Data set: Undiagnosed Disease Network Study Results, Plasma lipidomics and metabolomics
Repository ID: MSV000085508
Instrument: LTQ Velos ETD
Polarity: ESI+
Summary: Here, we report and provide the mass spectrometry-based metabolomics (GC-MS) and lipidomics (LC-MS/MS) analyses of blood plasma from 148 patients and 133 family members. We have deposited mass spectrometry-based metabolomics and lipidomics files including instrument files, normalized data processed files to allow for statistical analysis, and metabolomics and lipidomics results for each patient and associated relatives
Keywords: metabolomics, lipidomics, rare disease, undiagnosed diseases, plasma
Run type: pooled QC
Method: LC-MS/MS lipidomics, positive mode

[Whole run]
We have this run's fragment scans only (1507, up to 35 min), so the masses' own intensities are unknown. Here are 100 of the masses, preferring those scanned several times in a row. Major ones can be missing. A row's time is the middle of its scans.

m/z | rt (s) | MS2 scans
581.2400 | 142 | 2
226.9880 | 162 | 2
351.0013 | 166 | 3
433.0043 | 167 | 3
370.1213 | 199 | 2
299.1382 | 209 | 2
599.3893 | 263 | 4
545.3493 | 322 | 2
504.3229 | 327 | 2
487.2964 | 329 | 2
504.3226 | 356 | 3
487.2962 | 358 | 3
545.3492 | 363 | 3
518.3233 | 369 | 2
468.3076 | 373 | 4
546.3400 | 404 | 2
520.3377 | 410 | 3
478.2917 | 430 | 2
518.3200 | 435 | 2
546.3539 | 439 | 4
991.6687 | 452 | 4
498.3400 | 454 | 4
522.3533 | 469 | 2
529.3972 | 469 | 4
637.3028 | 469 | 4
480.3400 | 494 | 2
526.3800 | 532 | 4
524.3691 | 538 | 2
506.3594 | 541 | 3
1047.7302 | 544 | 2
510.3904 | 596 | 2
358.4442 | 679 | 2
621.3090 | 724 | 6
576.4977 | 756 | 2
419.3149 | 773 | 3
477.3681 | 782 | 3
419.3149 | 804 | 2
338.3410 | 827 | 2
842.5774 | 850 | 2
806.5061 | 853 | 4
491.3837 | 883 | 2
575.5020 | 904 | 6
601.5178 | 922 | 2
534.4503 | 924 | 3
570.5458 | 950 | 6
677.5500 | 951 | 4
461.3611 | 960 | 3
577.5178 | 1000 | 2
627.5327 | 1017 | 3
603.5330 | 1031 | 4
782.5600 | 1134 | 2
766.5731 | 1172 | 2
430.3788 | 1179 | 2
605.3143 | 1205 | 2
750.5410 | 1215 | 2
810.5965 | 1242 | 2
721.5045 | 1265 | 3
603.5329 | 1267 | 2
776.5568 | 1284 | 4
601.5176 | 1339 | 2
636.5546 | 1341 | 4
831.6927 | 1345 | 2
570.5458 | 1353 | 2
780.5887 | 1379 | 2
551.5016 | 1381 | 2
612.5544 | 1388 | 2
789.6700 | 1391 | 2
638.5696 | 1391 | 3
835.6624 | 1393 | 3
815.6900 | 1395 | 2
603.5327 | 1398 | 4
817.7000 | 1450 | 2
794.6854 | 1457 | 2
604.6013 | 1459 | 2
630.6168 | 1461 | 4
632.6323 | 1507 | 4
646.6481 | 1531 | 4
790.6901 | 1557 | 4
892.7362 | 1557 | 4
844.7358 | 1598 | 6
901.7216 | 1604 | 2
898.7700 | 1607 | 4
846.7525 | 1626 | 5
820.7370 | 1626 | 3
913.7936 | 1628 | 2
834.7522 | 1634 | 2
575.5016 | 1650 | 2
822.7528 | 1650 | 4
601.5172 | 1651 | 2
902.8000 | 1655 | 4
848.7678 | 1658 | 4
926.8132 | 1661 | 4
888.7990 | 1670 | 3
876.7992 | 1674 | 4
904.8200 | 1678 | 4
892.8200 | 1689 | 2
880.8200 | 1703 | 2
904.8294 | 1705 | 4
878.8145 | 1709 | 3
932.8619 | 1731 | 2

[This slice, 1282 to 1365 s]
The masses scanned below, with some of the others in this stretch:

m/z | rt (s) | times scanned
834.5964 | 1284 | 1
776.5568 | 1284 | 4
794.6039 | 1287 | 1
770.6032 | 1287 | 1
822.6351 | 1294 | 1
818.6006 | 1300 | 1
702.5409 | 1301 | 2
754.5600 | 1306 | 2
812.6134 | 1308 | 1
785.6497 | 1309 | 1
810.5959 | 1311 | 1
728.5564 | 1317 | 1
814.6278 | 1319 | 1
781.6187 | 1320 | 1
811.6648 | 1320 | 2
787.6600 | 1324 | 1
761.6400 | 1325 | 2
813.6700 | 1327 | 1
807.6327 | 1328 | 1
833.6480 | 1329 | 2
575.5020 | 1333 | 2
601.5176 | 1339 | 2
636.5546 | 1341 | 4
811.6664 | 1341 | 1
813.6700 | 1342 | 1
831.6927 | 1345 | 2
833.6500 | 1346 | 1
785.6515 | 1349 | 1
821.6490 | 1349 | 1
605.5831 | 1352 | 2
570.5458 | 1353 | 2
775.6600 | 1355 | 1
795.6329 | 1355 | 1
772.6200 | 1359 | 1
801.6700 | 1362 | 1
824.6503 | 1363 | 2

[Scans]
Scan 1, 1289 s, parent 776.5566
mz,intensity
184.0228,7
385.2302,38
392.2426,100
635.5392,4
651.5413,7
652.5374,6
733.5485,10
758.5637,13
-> Tentative composition C45H79NO7P+. A better scan would help confirm this.

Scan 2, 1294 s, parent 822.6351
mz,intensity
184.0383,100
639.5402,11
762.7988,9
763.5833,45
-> Probably PC O-40:5, C48H88NO7P, as [M+H]+. A better scan would help confirm this. Estimated probability 0.77.
Annotated peaks: 184.0383: C11H6NO2+

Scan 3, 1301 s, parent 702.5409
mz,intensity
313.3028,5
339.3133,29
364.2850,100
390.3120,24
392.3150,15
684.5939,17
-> Tentatively the lipid PE 34:0 (C39H78NO8P, [M+H-H2O]+). Estimated probability 0.61.
Annotated peaks: 364.2850: C22H38NO3+; 390.3120: C21H45NO3P+; 392.3150: C24H42NO3+

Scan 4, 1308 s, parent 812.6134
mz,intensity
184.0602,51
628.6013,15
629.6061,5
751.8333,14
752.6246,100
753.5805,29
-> Ion formula C46H87NO8P+; adduct and structure open. A better scan would help confirm this.

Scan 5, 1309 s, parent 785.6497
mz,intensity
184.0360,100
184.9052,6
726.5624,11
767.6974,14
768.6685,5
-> Tentatively the lipid SM 40:2;O2 (C45H89N2O6P, [M+H]+). A better scan would help confirm this. Estimated probability 0.69.
Annotated peaks: 184.0360: C4H11NO5P+

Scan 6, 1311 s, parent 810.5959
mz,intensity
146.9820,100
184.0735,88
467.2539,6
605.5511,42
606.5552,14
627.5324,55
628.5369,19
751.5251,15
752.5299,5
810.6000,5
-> Ion formula C44H86NNaO8P+; adduct and structure open. A better scan would help confirm this. Estimated probability 0.93.
Annotated peaks: 146.9820: C2H5NaO4P+; 467.2539: C23H41NaO6P+; 605.5511: C39H73O4+; 751.5251: C41H77NaO8P+ (loss of C3H9N); 810.6000: C44H86NNaO8P+ (precursor)

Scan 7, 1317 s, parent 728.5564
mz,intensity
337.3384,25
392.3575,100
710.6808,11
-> Ion formula C41H79NO7P+; adduct and structure open. Estimated probability 0.94. Likely class: Glycerophospholipids. A better scan would help confirm this.

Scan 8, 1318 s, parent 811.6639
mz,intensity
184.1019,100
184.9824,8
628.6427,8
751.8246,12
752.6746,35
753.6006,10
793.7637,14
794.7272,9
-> Probably SM 42:3;O2, C47H91N2O6P, as [M+H]+. A better scan would help confirm this. Estimated probability 0.80.

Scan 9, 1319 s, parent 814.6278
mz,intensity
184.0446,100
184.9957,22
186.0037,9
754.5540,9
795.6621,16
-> Tentative composition C46H89NO8P+. A better scan would help confirm this.

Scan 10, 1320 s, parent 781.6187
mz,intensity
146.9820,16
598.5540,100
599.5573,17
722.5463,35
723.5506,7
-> Likely formula C43H87N2O6P ([M+Na]+, ion C43H87N2NaO6P+). Estimated probability 0.90. Likely class: Sphingolipids.
Annotated peaks: 146.9820: C2H5NaO4P+; 722.5463: C40H78NNaO6P+ (loss of C3H9N)

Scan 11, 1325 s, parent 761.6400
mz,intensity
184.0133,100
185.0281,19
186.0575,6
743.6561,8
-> Tentative composition C43H88N2O6P+. What was isolated is the M+2 isotope of that ion. Estimated probability 0.55.

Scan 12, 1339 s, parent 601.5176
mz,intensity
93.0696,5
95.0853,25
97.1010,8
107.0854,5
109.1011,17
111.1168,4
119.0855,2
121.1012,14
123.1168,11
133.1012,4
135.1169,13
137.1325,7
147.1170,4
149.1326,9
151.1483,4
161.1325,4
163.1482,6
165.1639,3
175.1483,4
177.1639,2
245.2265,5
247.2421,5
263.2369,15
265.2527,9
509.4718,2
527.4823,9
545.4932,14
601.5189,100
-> Tentative composition C39H69O4+. Estimated probability 0.85.
Annotated peaks: 93.0696: C7H9+; 95.0853: C7H11+; 97.1010: C7H13+; 107.0854: C8H11+; 109.1011: C8H13+; 111.1168: C8H15+; 119.0855: C9H11+; 121.1012: C9H13+; 123.1168: C9H15+; 133.1012: C10H13+; 135.1169: C10H15+; 137.1325: C10H17+; 147.1170: C11H15+; 149.1326: C11H17+; 151.1483: C11H19+; 161.1325: C12H17+; 163.1482: C12H19+; 165.1639: C12H21+; 175.1483: C13H19+; 177.1639: C13H21+; 245.2265: C18H29+; 247.2421: C18H31+; 263.2369: C18H31O+; 265.2527: C18H33O+; 509.4718: C36H61O+ (loss of C3H8O3); 527.4823: C36H63O2+ (loss of C3H6O2); 545.4932: C36H65O3+ (loss of C3H4O); 601.5189: C39H69O4+ (precursor)

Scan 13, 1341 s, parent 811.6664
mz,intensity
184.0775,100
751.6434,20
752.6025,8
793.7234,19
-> Tentative composition C47H92N2O6P+. A better scan would help confirm this.

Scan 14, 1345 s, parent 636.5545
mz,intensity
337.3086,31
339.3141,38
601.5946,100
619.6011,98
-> Reads as inorganic or metal-containing ion. Estimated probability 0.80.

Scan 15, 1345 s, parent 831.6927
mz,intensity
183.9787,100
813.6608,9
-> Likely formula C47H95N2O7P ([M+H]+, ion C47H96N2O7P+). A better scan would help confirm this. Estimated probability 0.78.

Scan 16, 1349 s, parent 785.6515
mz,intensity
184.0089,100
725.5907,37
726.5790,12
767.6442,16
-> Tentative composition C45H90N2O6P+. A better scan would help confirm this.

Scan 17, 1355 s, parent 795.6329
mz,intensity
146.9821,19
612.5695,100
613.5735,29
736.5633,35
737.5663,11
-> Likely formula C44H89N2O6P ([M+Na]+, ion C44H89N2NaO6P+). Estimated probability 0.78. Likely class: Sphingolipids.
Annotated peaks: 146.9821: C2H5NaO4P+; 736.5633: C41H80NNaO6P+ (loss of C3H9N)

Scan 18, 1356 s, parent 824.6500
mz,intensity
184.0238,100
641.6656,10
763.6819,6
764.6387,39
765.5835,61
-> Tentative composition C48H91NO7P+. A better scan would help confirm this.

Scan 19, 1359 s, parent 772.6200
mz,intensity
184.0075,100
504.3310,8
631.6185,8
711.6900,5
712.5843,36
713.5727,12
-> Likely formula C44H86NO7P ([M+H]+, ion C44H87NO7P+). Estimated probability 0.75. Likely class: Glycerophospholipids. A better scan would help confirm this.

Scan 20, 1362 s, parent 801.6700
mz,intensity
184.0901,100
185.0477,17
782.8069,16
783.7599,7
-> Tentative composition C46H92N2O6P+. What was isolated is the M+2 isotope of that ion.

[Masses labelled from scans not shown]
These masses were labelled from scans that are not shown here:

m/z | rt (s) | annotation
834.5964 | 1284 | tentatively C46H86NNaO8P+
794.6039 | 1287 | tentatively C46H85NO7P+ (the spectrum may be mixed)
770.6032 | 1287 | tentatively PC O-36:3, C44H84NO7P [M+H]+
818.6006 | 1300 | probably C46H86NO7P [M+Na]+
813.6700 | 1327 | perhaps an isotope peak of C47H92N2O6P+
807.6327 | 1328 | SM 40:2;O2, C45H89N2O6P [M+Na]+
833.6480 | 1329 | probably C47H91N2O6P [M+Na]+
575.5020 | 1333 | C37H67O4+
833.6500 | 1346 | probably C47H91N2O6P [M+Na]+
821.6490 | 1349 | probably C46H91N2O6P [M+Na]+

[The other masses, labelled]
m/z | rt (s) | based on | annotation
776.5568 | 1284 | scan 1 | tentatively C45H79NO7P+
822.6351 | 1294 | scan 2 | likely PC O-40:5, C48H88NO7P [M+H]+
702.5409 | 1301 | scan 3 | tentatively PE 34:0, C39H78NO8P [M+H-H2O]+
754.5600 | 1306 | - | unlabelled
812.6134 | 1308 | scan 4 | probably C46H87NO8P+
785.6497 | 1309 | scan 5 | tentatively SM 40:2;O2, C45H89N2O6P [M+H]+
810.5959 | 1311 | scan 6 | probably C44H86NNaO8P+
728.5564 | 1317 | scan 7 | probably C41H79NO7P+
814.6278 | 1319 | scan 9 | tentatively C46H89NO8P+
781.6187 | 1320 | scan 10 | probably C43H87N2O6P [M+Na]+
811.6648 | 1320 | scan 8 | likely SM 42:3;O2, C47H91N2O6P [M+H]+
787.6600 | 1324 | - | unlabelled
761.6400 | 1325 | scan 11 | perhaps an isotope peak of C43H88N2O6P+
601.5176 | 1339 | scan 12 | tentatively C39H69O4+
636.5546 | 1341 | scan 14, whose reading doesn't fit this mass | unlabelled
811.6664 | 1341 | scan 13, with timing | probably [M+H]+ of the molecule that gives 833.6500 (C47H91N2O6P)
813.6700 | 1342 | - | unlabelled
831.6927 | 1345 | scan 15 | probably C47H95N2O7P [M+H]+
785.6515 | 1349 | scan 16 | tentatively C45H90N2O6P+
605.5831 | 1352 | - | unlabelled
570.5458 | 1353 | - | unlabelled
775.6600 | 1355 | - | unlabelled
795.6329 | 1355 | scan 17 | probably C44H89N2O6P [M+Na]+
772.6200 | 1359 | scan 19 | probably C44H86NO7P [M+H]+
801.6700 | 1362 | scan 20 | perhaps an isotope peak of C46H92N2O6P+
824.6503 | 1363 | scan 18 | tentatively C48H91NO7P+

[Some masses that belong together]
- At 1346 s, 2 masses probably come from one molecule, C47H91N2O6P: 833.6500 [M+Na]+ and 811.6664 [M+H]+.